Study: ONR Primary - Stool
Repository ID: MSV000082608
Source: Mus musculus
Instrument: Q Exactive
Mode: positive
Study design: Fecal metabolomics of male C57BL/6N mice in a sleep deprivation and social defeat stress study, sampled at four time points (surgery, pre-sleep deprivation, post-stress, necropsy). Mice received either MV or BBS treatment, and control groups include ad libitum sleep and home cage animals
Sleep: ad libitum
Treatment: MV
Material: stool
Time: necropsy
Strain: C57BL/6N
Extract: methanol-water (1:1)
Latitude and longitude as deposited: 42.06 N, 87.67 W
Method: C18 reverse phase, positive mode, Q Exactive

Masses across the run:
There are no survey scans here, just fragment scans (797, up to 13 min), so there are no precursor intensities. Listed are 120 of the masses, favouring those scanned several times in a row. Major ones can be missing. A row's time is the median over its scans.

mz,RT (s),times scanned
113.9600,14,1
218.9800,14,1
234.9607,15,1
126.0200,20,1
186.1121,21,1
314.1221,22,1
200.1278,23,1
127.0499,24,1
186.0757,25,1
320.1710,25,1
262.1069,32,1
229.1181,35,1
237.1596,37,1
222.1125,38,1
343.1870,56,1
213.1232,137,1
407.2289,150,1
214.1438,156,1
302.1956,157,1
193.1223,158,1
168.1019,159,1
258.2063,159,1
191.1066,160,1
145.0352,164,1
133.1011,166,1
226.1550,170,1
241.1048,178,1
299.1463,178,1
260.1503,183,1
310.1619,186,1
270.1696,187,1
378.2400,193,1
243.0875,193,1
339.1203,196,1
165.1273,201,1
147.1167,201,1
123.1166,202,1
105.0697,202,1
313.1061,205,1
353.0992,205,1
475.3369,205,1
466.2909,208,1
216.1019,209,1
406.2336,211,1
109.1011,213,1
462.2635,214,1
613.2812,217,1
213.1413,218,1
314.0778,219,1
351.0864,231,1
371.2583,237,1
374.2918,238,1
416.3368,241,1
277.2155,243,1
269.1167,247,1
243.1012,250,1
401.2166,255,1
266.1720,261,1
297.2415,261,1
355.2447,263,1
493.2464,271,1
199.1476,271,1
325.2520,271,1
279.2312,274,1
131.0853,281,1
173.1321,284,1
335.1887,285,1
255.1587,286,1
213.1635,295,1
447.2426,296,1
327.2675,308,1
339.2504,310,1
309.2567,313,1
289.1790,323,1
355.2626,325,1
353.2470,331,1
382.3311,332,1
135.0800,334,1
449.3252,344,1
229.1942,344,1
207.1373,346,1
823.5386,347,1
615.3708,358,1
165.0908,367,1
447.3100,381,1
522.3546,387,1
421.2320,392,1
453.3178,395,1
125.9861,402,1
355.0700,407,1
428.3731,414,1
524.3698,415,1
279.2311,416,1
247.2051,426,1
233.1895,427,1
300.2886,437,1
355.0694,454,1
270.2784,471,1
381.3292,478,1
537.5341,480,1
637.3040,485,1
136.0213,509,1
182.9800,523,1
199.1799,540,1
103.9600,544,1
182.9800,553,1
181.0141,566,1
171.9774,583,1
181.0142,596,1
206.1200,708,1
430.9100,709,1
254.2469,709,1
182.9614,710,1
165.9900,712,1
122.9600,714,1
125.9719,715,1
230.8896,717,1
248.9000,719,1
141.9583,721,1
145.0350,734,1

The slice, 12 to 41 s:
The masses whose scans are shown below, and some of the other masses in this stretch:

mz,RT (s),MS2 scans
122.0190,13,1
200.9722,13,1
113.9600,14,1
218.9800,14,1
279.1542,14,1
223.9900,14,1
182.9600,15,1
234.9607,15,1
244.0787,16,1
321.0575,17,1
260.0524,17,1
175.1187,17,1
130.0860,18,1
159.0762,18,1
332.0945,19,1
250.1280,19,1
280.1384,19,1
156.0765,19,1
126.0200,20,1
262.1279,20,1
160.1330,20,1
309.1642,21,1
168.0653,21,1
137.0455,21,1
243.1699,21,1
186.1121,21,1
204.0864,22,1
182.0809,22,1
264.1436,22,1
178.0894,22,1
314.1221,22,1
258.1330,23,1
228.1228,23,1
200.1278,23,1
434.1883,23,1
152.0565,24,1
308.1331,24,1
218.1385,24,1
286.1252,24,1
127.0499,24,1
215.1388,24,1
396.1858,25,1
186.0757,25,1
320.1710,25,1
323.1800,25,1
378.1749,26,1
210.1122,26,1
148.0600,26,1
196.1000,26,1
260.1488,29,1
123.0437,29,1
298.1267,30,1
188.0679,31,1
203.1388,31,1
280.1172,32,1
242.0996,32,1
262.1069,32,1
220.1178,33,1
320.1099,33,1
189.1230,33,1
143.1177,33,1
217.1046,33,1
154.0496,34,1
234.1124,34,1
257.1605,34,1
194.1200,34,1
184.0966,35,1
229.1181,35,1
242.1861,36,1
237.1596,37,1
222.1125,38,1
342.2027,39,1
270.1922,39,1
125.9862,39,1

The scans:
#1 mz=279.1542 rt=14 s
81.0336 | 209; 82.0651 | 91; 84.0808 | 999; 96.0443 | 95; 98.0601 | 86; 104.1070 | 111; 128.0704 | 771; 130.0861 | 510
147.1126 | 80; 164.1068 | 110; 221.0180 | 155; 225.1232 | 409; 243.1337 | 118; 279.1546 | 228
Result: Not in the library, but it fragments like fructosyl-lysine (NC(CCCCNCC(=O)C(O)C(O)C(O)CO)C(=O)O) offset by -30.0106 = -CH2O. Formula C11H22N2O6, [M+H]+. Treat the relationship as a lead only.
Peak formulas, by exact mass: 81.0336: C5H5O+; 82.0651: C5H8N+; 84.0808: C5H10N+; 96.0443: C5H6NO+; 98.0601: C5H8NO+; 128.0704: C6H10NO2+; 130.0861: C6H12NO2+; 147.1126: C6H15N2O2+; 164.1068: C10H14NO+; 225.1232: C11H17N2O3+; 243.1337: C11H19N2O4+; 279.1546: precursor

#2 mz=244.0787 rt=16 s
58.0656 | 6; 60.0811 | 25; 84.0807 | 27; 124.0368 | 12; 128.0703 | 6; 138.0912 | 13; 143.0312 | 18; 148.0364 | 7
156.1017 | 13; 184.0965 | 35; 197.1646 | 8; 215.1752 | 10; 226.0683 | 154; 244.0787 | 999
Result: C8H15NNaO6+; most likely C8H15NO6 as [M+Na]+. No structure assigned. Class: Organooxygen compounds.
Peak formulas, by exact mass: 58.0656: C3H8N+; 60.0811: C3H10N+; 84.0807: C5H10N+; 124.0368: C4H7NNaO2+; 128.0703: C6H10NO2+; 143.0312: C4H8NaO4+; 226.0683: C8H13NNaO5+; 244.0787: precursor

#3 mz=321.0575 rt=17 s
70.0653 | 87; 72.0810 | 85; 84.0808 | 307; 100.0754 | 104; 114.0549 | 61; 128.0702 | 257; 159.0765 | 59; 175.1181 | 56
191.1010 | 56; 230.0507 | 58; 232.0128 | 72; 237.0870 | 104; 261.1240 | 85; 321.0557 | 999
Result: Low-mass fragments fit 159.0765 C6H11N2O3+, 128.0702 C6H10NO2+, 114.0549 C5H8NO2+, 100.0754 C5H10NO+, 84.0808 C5H10N+, 72.0810 C4H10N+, 70.0653 C4H8N+. Often a marker: 84.0808 (lysine or pipecolate immonium), 70.0653 (proline immonium); isomers are possible. Formula: undetermined. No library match.

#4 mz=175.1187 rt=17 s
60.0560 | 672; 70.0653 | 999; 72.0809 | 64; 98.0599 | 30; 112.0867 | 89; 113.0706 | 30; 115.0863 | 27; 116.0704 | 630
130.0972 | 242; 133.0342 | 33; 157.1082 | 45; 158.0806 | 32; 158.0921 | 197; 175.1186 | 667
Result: Neutral formula C6H14N4O2 ([M+H]+); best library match Arginine, SMILES N=C(N)NCCCC(N)C(=O)O.
Peak formulas, by exact mass: 70.0653: C4H8N+; 72.0809: C4H10N+; 112.0867: C5H10N3+; 113.0706: C5H9N2O+; 115.0863: C5H11N2O+; 116.0704: C5H10NO2+ from *CCCC(N)C(=O)O; 130.0972: C5H12N3O+; 157.1082: C6H13N4O+; 158.0921: C6H12N3O2+; 175.1186: precursor

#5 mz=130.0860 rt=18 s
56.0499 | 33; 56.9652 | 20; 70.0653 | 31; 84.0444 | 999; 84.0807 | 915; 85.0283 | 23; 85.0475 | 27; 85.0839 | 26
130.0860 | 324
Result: Ion formula C6H12NO2+; adduct and structure open. Class: Carboxylic acids and derivatives. Possibly formed in the source.
Peak formulas, by exact mass: 84.0444: C4H6NO+; 84.0807: C5H10N+; 130.0860: precursor

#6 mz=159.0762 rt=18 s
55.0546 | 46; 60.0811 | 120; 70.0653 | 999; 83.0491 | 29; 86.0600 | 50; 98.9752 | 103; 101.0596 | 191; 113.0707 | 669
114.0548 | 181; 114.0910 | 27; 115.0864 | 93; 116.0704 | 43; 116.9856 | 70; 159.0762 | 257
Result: Ion formula C6H11N2O3+; adduct and structure open. Class: Carboxylic acids and derivatives.
Peak formulas, by exact mass: 55.0546: C4H7+; 60.0811: C3H10N+; 70.0653: C4H8N+; 86.0600: C4H8NO+; 101.0596: C5H9O2+; 113.0707: C5H9N2O+; 114.0548: C5H8NO2+; 115.0864: C5H11N2O+; 116.0704: C5H10NO2+; 159.0762: precursor

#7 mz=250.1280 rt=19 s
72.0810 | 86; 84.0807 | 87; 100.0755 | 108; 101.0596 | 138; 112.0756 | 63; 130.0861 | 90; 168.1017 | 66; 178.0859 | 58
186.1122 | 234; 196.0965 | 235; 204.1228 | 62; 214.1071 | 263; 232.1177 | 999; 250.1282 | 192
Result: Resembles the [M+H]+ spectrum of a known compound (CC(CO)NC(C=O)C(O)C(O)C(O)CO, m/z 238.1285); the precursor differs by +C. Ion C10H20NO6+, neutral C10H19NO6. The formula is firmer than the structure.
Peak formulas, by exact mass: 84.0807: C5H10N+; 100.0755: C5H10NO+; 112.0756: C6H10NO+; 130.0861: C6H12NO2+; 168.1017: C9H14NO2+; 178.0859: C10H12NO2+; 186.1122: C9H16NO3+; 196.0965: C10H14NO3+; 214.1071: C10H16NO4+; 232.1177: C10H18NO5+; 250.1282: precursor

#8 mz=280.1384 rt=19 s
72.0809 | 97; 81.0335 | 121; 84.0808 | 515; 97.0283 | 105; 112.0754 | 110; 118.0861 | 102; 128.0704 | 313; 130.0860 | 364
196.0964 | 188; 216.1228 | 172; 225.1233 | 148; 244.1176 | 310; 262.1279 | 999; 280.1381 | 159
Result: C11H22NO7+; most likely C11H21NO7 as [M+H]+. No structure assigned.
Candidates for C11H21NO7 [M+H]+, with the chance of each: CC(C)C(NCC(=O)C(O)C(O)C(O)CO)C(=O)O, p=0.14; N-(1-Deoxy-1-fructosyl)valine, CC(C)C(NCC1(O)OC(CO)C(O)C1O)C(=O)O, p=0.11; N-(1-deoxy-fructopyranos-1-yl)-valine betaine, CC(C)C(NCC1(O)OCC(O)C(O)C1O)C(=O)O, p=0.09; something else, p=0.66
Peak formulas, by exact mass: 72.0809: C4H10N+; 81.0335: C5H5O+; 84.0808: C5H10N+; 97.0283: C5H5O2+; 112.0754: C6H10NO+; 118.0861: C5H12NO2+; 128.0704: C6H10NO2+; 130.0860: C6H12NO2+; 196.0964: C10H14NO3+; 216.1228: C10H18NO4+; 244.1176: C11H18NO5+; 262.1279: C11H20NO6+; 280.1381: precursor

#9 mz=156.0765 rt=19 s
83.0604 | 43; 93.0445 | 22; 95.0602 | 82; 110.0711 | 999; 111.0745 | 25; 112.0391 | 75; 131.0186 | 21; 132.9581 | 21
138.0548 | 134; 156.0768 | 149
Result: Best structure, with high confidence: histidine, NC(Cc1c[nH]cn1)C(=O)O (C6H9N3O2, [M+H]+).
Candidates for C6H9N3O2 [M+H]+, with the chance of each: histidine, NC(Cc1c[nH]cn1)C(=O)O, p=0.93; something else, p=0.07
Peak formulas, by exact mass: 83.0604: C4H7N2+ from *Cc1c[nH]cn1; 95.0602: C5H7N2+; 110.0711: C5H8N3+ histidine immonium; 112.0391: C5H6NO2+; 156.0768: precursor

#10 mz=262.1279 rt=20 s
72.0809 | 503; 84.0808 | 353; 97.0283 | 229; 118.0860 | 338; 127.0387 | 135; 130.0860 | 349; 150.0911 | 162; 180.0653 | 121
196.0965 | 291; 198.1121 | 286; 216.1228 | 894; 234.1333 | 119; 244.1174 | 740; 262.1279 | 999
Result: Appears at about the same time as scan 8, and together they fit one molecule, C11H21NO7, as [M+H]+ there and [M+H-H2O]+ here. So this ion is probably C11H20NO6+.
Peak formulas, by exact mass: 72.0809: C4H10N+; 84.0808: C5H10N+; 97.0283: C5H5O2+; 118.0860: C5H12NO2+; 127.0387: C6H7O3+; 130.0860: C6H12NO2+; 150.0911: C9H12NO+; 180.0653: C9H10NO3+; 196.0965: C10H14NO3+; 198.1121: C10H16NO3+; 216.1228: C10H18NO4+; 234.1333: C10H20NO5+; 244.1174: C11H18NO5+; 262.1279: precursor

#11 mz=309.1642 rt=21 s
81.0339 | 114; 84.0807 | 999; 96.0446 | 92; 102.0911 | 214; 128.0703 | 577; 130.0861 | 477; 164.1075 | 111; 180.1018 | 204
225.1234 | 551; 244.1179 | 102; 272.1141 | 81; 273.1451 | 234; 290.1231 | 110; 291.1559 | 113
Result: Formula C12H24N2O7, ion [M+H]+. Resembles fructosyl-lysine (NC(CCCCNCC(=O)C(O)C(O)C(O)CO)C(=O)O) but not peak for peak; possibly an isomer. Belongs to Organic acids and derivatives / Carboxylic acids and derivatives.
Peak formulas, by exact mass: 81.0339: C5H5O+; 84.0807: C5H10N+; 96.0446: C5H6NO+; 128.0703: C6H10NO2+; 130.0861: C6H12NO2+; 164.1075: C10H14NO+; 180.1018: C10H14NO2+; 225.1234: C11H17N2O3+; 273.1451: C12H21N2O5+; 291.1559: C12H23N2O6+

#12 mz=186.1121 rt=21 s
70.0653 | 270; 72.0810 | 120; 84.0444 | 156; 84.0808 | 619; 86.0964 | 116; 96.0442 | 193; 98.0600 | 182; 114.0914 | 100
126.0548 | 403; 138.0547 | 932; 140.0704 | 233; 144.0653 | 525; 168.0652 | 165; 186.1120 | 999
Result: Ion formula C9H16NO3+; adduct and structure open.
Peak formulas, by exact mass: 70.0653: C4H8N+; 72.0810: C4H10N+; 84.0444: C4H6NO+; 84.0808: C5H10N+; 86.0964: C5H12N+; 96.0442: C5H6NO+; 98.0600: C5H8NO+; 114.0914: C6H12NO+; 126.0548: C6H8NO2+; 138.0547: C7H8NO2+; 140.0704: C7H10NO2+; 144.0653: C6H10NO3+; 186.1120: precursor

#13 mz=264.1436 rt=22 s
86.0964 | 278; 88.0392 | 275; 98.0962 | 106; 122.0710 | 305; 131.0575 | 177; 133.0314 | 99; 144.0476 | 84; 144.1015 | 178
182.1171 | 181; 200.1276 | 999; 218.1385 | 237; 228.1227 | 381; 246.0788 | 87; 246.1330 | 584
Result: C11H22NO6+; most likely C11H21NO6 as [M+H]+. No structure assigned. Class: Carboxylic acids and derivatives.
Candidates for C11H21NO6 [M+H]+, with the chance of each: CC(C)CC(NCC(=O)C(O)C(O)CO)C(=O)O, p=0.19; CC(C)CC(NCC1(O)OCC(O)C1O)C(=O)O (in silico), p=0.06; something else, p=0.75
Peak formulas, by exact mass: 86.0964: C5H12N+; 88.0392: C3H6NO2+; 98.0962: C6H12N+; 144.1015: C7H14NO2+; 182.1171: C10H16NO2+; 200.1276: C10H18NO3+; 218.1385: C10H20NO4+; 228.1227: C11H18NO4+; 246.1330: C11H20NO5+

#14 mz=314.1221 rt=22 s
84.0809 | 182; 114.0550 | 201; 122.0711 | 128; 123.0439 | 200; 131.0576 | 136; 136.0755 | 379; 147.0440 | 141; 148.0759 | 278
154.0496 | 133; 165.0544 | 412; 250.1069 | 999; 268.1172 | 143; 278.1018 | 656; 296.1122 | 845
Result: C14H20NO7+; most likely C14H19NO7 as [M+H]+. No structure assigned.
Candidates for C14H19NO7 [M+H]+, with the chance of each: O=C(O)C(Cc1ccc(O)cc1)NCC1(O)OCC(O)C1O (in silico), p=0.13; O=C(O)C(Cc1ccc(O)cc1)NCC(=O)C(O)C(O)CO (in silico), p=0.06; something else, p=0.81
Peak formulas, by exact mass: 84.0809: C5H10N+; 114.0550: C5H8NO2+; 123.0439: C7H7O2+; 136.0755: C8H10NO+; 147.0440: C9H7O2+; 148.0759: C9H10NO+; 154.0496: C7H8NO3+; 165.0544: C9H9O3+; 250.1069: C13H16NO4+; 268.1172: C13H18NO5+; 278.1018: C14H16NO5+; 296.1122: C14H18NO6+

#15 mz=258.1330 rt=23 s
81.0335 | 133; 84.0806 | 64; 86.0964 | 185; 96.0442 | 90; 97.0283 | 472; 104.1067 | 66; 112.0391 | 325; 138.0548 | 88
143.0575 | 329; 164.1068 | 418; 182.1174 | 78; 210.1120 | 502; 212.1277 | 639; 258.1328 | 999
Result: Ion formula C12H20NO5+; adduct and structure open.
Peak formulas, by exact mass: 81.0335: C5H5O+; 84.0806: C5H10N+; 86.0964: C5H12N+; 96.0442: C5H6NO+; 97.0283: C5H5O2+; 104.1067: C5H14NO+; 112.0391: C5H6NO2+; 138.0548: C7H8NO2+; 164.1068: C10H14NO+; 182.1174: C10H16NO2+; 210.1120: C11H16NO3+; 212.1277: C11H18NO3+; 258.1328: precursor

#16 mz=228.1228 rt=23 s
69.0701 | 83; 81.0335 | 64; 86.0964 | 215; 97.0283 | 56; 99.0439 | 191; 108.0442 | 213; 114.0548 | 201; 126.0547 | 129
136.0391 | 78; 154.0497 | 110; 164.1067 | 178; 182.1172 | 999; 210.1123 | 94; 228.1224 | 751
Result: Elutes with scan 13, and together they fit one molecule, C11H21NO6, as [M+H]+ there and [M+H-2H2O]+ here. That would make the ion C11H18NO4+.
Peak formulas, by exact mass: 69.0701: C5H9+; 81.0335: C5H5O+; 86.0964: C5H12N+; 97.0283: C5H5O2+; 99.0439: C5H7O2+; 108.0442: C6H6NO+; 114.0548: C5H8NO2+; 126.0547: C6H8NO2+; 154.0497: C7H8NO3+; 164.1067: C10H14NO+; 182.1172: C10H16NO2+; 210.1123: C11H16NO3+; 228.1224: precursor

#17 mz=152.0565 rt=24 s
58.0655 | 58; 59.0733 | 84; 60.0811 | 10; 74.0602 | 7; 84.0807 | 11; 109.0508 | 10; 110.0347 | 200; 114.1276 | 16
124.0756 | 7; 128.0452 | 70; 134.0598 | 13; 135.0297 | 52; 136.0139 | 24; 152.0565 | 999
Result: Ion formula C5H6N5O+; adduct and structure open.
Peak formulas, by exact mass: 109.0508: C4H5N4+; 110.0347: C4H4N3O+; 135.0297: C5H3N4O+; 152.0565: precursor

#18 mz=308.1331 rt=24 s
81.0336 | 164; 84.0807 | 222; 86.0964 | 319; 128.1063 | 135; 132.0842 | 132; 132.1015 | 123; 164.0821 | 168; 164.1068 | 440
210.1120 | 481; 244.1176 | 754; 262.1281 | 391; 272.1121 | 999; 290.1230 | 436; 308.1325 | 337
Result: C12H22NO8+; most likely C12H21NO8 as [M+H]+. No structure assigned. Class: Carboxylic acids and derivatives.
Candidates for C12H21NO8 [M+H]+, with the chance of each: CC(C)CC(NC(=O)C1OC(O)C(O)C(O)C1O)C(=O)O (in silico), p=0.14; CCC(C)C(NC(=O)C1OC(O)C(O)C(O)C1O)C(=O)O (in silico), p=0.03; something else, p=0.83
Peak formulas, by exact mass: 81.0336: C5H5O+; 84.0807: C5H10N+; 86.0964: C5H12N+; 128.1063: C7H14NO+; 132.1015: C6H14NO2+; 164.0821: C10H12O2+•; 164.1068: C10H14NO+; 210.1120: C11H16NO3+; 244.1176: C11H18NO5+; 262.1281: C11H20NO6+; 272.1121: C12H18NO6+; 290.1230: C12H20NO7+; 308.1325: precursor

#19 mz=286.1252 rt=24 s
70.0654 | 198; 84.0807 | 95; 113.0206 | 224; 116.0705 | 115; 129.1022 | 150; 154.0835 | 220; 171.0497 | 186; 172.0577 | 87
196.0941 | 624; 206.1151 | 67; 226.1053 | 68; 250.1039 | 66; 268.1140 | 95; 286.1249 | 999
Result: Appears at about the same time as scan 13, and together they fit one molecule, C11H21NO6, as [M+H]+ there and [M+Na]+ here. So this ion is probably C11H21NNaO6+.
Peak formulas, by exact mass: 70.0654: C4H8N+; 84.0807: C5H10N+; 113.0206: C3H6NaO3+; 116.0705: C5H10NO2+; 154.0835: C6H13NNaO2+; 172.0577: C5H11NNaO4+; 196.0941: C8H15NNaO3+; 206.1151: C10H17NNaO2+; 226.1053: C9H17NNaO4+; 286.1249: precursor

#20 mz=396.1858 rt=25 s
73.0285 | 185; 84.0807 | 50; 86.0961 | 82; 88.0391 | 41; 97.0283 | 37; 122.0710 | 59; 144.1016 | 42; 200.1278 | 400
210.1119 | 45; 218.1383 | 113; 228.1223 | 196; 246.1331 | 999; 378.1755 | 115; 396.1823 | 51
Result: Ion formula probably C16H30NO10+.
Peak formulas, by exact mass: 73.0285: C3H5O2+; 84.0807: C5H10N+; 86.0961: C5H12N+; 88.0391: C3H6NO2+; 144.1016: C7H14NO2+; 200.1278: C10H18NO3+; 210.1119: C11H16NO3+; 218.1383: C10H20NO4+; 228.1223: C11H18NO4+; 246.1331: C11H20NO5+; 378.1755: C16H28NO9+; 396.1823: precursor

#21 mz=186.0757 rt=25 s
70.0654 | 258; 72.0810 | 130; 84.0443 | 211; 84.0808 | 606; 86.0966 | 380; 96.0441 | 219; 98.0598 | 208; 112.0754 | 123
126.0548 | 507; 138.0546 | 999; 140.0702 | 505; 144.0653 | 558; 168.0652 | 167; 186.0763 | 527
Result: Ion formula C8H12NO4+; adduct and structure open.
Peak formulas, by exact mass: 70.0654: C4H8N+; 72.0810: C4H10N+; 84.0443: C4H6NO+; 84.0808: C5H10N+; 86.0966: C5H12N+; 96.0441: C5H6NO+; 98.0598: C5H8NO+; 112.0754: C6H10NO+; 126.0548: C6H8NO2+; 138.0546: C7H8NO2+; 140.0702: C7H10NO2+; 144.0653: C6H10NO3+; 168.0652: C8H10NO3+; 186.0763: precursor

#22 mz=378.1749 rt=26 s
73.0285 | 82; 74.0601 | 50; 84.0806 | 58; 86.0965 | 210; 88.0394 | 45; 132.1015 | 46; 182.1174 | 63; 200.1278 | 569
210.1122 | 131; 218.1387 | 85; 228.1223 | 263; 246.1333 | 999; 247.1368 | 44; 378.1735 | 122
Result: Ion formula probably C16H28NO9+.
Peak formulas, by exact mass: 73.0285: C3H5O2+; 74.0601: C3H8NO+; 84.0806: C5H10N+; 86.0965: C5H12N+; 88.0394: C3H6NO2+; 132.1015: C6H14NO2+; 182.1174: C10H16NO2+; 200.1278: C10H18NO3+; 210.1122: C11H16NO3+; 218.1387: C10H20NO4+; 228.1223: C11H18NO4+; 246.1333: C11H20NO5+; 378.1735: precursor

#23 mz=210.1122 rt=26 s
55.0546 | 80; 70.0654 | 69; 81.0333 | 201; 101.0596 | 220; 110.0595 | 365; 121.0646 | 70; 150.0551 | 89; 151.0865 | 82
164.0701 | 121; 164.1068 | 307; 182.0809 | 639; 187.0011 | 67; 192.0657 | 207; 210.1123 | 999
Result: Ion formula C11H16NO3+; adduct and structure open.
Peak formulas, by exact mass: 55.0546: C4H7+; 70.0654: C4H8N+; 81.0333: C5H5O+; 101.0596: C5H9O2+; 110.0595: C6H8NO+; 121.0646: C8H9O+; 150.0551: C8H8NO2+; 164.0701: C9H10NO2+; 164.1068: C10H14NO+; 182.0809: C9H12NO3+; 210.1123: precursor

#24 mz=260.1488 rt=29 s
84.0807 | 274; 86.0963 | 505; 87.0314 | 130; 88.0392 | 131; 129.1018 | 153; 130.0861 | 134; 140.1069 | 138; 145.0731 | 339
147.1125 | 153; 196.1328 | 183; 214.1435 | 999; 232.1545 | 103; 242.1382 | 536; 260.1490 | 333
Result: Ion formula C12H22NO5+; adduct and structure open. Class: Carboxylic acids and derivatives.
Peak formulas, by exact mass: 84.0807: C5H10N+; 86.0963: C5H12N+; 88.0392: C3H6NO2+; 130.0861: C6H12NO2+; 140.1069: C8H14NO+; 196.1328: C11H18NO2+; 214.1435: C11H20NO3+; 232.1545: C11H22NO4+; 242.1382: C12H20NO4+; 260.1490: precursor

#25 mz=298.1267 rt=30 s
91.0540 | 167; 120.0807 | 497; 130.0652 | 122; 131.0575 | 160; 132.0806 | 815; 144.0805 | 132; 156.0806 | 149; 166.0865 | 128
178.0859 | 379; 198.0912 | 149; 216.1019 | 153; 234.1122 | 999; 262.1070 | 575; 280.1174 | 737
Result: Level 3: related to the [M+H]+ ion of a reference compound, O=CC(NC(Cc1ccccc1)C(=O)O)C(O)C(O)C(O)CO, with -CH2O (-30.0106 Da). That gives C14H19NO6 ([M+H]+). The formula is firmer than the structure.
Peak formulas, by exact mass: 91.0540: C7H7+; 120.0807: C8H10N+; 130.0652: C9H8N+; 132.0806: C9H10N+; 144.0805: C10H10N+; 156.0806: C11H10N+; 166.0865: C9H12NO2+; 178.0859: C10H12NO2+; 198.0912: C13H12NO+; 216.1019: C13H14NO2+; 234.1122: C13H16NO3+; 262.1070: C14H16NO4+; 280.1174: C14H18NO5+

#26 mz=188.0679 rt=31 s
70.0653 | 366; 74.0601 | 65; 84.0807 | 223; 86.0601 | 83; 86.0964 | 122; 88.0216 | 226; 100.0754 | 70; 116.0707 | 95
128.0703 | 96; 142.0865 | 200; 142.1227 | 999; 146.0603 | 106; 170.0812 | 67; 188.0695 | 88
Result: Ion formula probably C9H11NNaO2+. Another ion of the same compound would help confirm this.

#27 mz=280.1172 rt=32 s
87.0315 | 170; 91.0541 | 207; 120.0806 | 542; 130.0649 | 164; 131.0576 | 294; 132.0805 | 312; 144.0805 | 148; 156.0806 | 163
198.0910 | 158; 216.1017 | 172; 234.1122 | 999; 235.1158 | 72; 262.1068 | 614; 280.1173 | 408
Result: Comes out with scan 25, and together they fit one molecule, C14H19NO6, as [M+H]+ there and [M+H-H2O]+ here. The ion is then C14H18NO5+.
Peak formulas, by exact mass: 91.0541: C7H7+; 120.0806: C8H10N+; 130.0649: C9H8N+; 132.0805: C9H10N+; 144.0805: C10H10N+; 156.0806: C11H10N+; 198.0910: C13H12NO+; 216.1017: C13H14NO2+; 234.1122: C13H16NO3+; 262.1068: C14H16NO4+; 280.1173: precursor

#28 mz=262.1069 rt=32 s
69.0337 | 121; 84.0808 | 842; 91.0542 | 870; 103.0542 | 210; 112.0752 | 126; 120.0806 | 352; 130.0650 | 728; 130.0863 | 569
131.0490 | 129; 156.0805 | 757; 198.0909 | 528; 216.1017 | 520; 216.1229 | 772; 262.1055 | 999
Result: Ion formula C14H16NO4+; adduct and structure open.
Peak formulas, by exact mass: 69.0337: C4H5O+; 84.0808: C5H10N+; 91.0542: C7H7+; 103.0542: C8H7+; 112.0752: C6H10NO+; 120.0806: C8H10N+; 130.0650: C9H8N+; 130.0863: C6H12NO2+; 131.0490: C9H7O+; 156.0805: C11H10N+; 198.0909: C13H12NO+; 216.1017: C13H14NO2+; 262.1055: precursor

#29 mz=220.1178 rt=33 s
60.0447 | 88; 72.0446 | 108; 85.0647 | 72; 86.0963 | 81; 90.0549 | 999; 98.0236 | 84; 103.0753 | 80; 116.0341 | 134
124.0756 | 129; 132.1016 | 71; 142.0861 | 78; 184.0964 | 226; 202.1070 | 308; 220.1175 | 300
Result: C9H17NO5, seen as [M+H]+. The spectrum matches pantothenic acid, CC(C)(CO)C(O)C(=O)NCCC(=O)O (MSI level 2).
Peak formulas, by exact mass: 72.0446: C3H6NO+; 85.0647: C5H9O+; 86.0963: C5H12N+; 90.0549: C3H8NO2+; 98.0236: C4H4NO2+; 103.0753: C5H11O2+ from *C(O)C(C)(C)CO; 116.0341: C4H6NO3+ from *C(=O)NCCC(=O)O; 124.0756: C7H10NO+; 142.0861: C7H12NO2+; 184.0964: C9H14NO3+; 202.1070: C9H16NO4+; 220.1175: precursor

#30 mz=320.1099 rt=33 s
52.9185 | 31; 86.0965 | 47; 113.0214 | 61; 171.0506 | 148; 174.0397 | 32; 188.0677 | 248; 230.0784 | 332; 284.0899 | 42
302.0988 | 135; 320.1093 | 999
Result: C14H19NNaO6+; most likely C14H19NO6 as [M+Na]+. No structure assigned. Class: Carboxylic acids and derivatives.
Candidates for C14H19NO6 [M+Na]+, with the chance of each: O=C(O)C(Cc1ccccc1)NC1OC(CO)C(O)C1O, p=0.07; O=C(O)C(Cc1ccccc1)NCC(=O)C(O)C(O)CO, p=0.06; O=CC(NC(Cc1ccccc1)C(=O)O)C(O)C(O)CO (in silico), p=0.05; something else, p=0.82
Peak formulas, by exact mass: 86.0965: C5H12N+; 113.0214: C3H6NaO3+; 174.0397: C6H8NO5+; 188.0677: C9H11NNaO2+; 230.0784: C11H13NNaO3+; 302.0988: C14H17NNaO5+; 320.1093: precursor

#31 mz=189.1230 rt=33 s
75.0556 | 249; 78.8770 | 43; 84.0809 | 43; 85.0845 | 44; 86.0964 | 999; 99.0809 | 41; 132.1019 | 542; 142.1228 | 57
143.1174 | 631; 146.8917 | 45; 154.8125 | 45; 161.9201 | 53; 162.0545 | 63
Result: C8H17N2O3+; most likely C8H16N2O3 as [M+H]+. No structure assigned. Class: Carboxylic acids and derivatives.
Candidates for C8H16N2O3 [M+H]+, with the chance of each: Gly-Ile, CCC(C)C(NC(=O)CN)C(=O)O, p=0.15; Gly-Leu, CC(C)CC(NC(=O)CN)C(=O)O, p=0.12; something else, p=0.73
Peak formulas, by exact mass: 75.0556: C2H7N2O+; 84.0809: C5H10N+; 86.0964: C5H12N+; 99.0809: C6H11O+; 132.1019: C6H14NO2+; 143.1174: C7H15N2O+

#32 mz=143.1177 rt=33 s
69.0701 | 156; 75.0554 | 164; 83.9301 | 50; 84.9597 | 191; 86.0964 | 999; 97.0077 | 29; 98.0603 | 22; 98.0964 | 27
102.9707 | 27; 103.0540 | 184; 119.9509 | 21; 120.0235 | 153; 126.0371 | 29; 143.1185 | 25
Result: C7H15N2O+; most likely C7H14N2O as [M+H]+. No structure assigned. Class: Carboxylic acids and derivatives.
Peak formulas, by exact mass: 69.0701: C5H9+; 75.0554: C2H7N2O+; 86.0964: C5H12N+; 143.1185: precursor

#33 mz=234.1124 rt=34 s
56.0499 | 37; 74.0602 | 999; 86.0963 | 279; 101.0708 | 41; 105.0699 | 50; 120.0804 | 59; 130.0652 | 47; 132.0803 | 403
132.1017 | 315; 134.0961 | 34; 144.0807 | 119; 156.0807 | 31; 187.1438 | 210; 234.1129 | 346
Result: Ion formula probably C13H16NO3+.
Peak formulas, by exact mass: 74.0602: C3H8NO+; 86.0963: C5H12N+; 105.0699: C8H9+; 120.0804: C8H10N+; 130.0652: C9H8N+; 132.0803: C9H10N+; 144.0807: C10H10N+; 234.1129: precursor

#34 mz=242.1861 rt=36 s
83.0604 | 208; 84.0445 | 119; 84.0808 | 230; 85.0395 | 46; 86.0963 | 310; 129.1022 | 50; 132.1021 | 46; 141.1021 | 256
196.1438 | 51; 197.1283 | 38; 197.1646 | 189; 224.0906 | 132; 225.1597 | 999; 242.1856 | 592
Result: Ion formula C12H24N3O2+; adduct and structure open.
Peak formulas, by exact mass: 83.0604: C4H7N2+; 84.0445: C4H6NO+; 84.0808: C5H10N+; 85.0395: C3H5N2O+; 86.0963: C5H12N+; 129.1022: C6H13N2O+; 132.1021: C6H14NO2+; 141.1021: C7H13N2O+; 196.1438: C10H18N3O+; 197.1646: C11H21N2O+; 225.1597: C12H21N2O2+; 242.1856: precursor

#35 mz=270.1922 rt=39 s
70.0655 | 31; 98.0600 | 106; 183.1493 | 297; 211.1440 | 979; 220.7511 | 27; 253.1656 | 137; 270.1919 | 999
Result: C12H24N5O2+; most likely C12H23N5O2 as [M+H]+. No structure assigned. Class: Carboxylic acids and derivatives.
Candidates for C12H23N5O2 [M+H]+, with the chance of each: cyclo(L-Leu-Arg), CC(C)CC1NC(=O)C(CCCNC(=N)N)NC1=O, p=0.44; CCC(C)C1NC(=O)C(CCCNC(=N)N)NC1=O (in silico), p=0.07; something else, p=0.49
Peak formulas, by exact mass: 98.0600: C5H8NO+; 183.1493: C10H19N2O+; 211.1440: C11H19N2O2+; 253.1656: C12H21N4O2+; 270.1919: precursor

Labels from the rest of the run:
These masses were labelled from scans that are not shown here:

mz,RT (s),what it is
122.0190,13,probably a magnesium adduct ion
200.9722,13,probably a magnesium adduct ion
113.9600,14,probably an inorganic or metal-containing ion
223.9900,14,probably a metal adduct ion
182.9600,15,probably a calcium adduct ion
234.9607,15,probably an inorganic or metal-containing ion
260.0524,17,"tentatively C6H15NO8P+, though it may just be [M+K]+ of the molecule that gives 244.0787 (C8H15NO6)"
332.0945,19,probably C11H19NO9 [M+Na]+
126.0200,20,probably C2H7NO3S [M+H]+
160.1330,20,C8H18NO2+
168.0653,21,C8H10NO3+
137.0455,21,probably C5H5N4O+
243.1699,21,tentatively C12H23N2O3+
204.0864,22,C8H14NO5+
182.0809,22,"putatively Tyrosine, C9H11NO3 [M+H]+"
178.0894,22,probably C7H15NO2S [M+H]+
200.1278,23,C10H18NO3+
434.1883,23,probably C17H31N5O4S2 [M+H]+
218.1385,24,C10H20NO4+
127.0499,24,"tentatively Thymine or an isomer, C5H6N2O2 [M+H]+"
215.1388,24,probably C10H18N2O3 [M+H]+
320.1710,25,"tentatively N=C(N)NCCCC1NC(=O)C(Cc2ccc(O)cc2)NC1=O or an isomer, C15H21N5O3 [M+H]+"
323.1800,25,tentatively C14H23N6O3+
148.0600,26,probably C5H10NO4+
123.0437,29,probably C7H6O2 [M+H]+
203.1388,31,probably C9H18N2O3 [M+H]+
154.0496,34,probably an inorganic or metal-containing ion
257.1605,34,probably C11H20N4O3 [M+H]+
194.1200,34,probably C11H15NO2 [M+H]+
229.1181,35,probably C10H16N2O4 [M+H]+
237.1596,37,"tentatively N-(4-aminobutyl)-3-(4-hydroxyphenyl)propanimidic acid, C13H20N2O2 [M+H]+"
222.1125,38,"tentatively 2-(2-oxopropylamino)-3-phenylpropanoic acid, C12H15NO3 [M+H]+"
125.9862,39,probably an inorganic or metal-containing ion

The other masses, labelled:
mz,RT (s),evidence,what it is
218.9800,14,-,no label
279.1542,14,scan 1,probably C11H22N2O6 [M+H]+
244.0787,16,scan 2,probably C8H15NO6 [M+Na]+
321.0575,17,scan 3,no label
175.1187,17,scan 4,"putatively Arginine, C6H14N4O2 [M+H]+"
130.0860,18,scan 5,C6H12NO2+
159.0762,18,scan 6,C6H11N2O3+
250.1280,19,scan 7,probably C10H19NO6 [M+H]+
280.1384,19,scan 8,probably C11H21NO7 [M+H]+
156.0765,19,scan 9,"histidine, C6H9N3O2 [M+H]+"
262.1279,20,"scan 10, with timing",probably [M+H-H2O]+ of the molecule that gives 280.1384 (C11H21NO7)
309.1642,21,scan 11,"tentatively fructosyl-lysine or an isomer, C12H24N2O7 [M+H]+"
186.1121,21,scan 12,C9H16NO3+
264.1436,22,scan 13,probably C11H21NO6 [M+H]+
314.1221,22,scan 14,probably C14H19NO7 [M+H]+
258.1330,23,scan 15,C12H20NO5+
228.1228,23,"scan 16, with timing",probably [M+H-2H2O]+ of the molecule that gives 264.1436 (C11H21NO6)
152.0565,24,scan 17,C5H6N5O+
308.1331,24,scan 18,probably C12H21NO8 [M+H]+
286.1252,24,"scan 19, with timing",probably [M+Na]+ of the molecule that gives 264.1436 (C11H21NO6)
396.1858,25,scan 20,tentatively C16H30NO10+
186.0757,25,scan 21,C8H12NO4+
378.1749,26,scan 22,tentatively C16H28NO9+
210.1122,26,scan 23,C11H16NO3+
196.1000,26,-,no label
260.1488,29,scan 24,C12H22NO5+
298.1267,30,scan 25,probably C14H19NO6 [M+H]+
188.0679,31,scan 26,tentatively C9H11NNaO2+
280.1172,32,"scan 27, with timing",probably [M+H-H2O]+ of the molecule that gives 298.1267 (C14H19NO6)
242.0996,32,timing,probably [M+Na]+ of the molecule that gives 220.1178 (putatively pantothenic acid)
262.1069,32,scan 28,C14H16NO4+
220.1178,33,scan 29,"putatively pantothenic acid, C9H17NO5 [M+H]+"
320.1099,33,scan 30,probably C14H19NO6 [M+Na]+
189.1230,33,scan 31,probably C8H16N2O3 [M+H]+
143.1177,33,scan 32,probably C7H14N2O [M+H]+
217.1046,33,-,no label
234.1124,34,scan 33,tentatively C13H16NO3+
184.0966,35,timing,probably [M+H-2H2O]+ of the molecule that gives 220.1178 (putatively pantothenic acid)
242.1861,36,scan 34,C12H24N3O2+
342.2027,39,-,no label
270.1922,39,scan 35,probably C12H23N5O2 [M+H]+

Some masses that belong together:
- At 19 s, 2 masses probably come from one molecule, C11H21NO7: 280.1384 [M+H]+ and 262.1279 [M+H-H2O]+.
- At 22 s, 3 masses probably come from one molecule, C11H21NO6: 264.1436 [M+H]+, 286.1252 [M+Na]+ and 228.1228 [M+H-2H2O]+.
- At 30 s, 2 masses probably come from one molecule, C14H19NO6: 298.1267 [M+H]+ and 280.1172 [M+H-H2O]+.
- At 33 s, 3 masses probably come from one molecule, putatively pantothenic acid (C9H17NO5): 220.1178 [M+H]+, 242.0996 [M+Na]+ and 184.0966 [M+H-2H2O]+.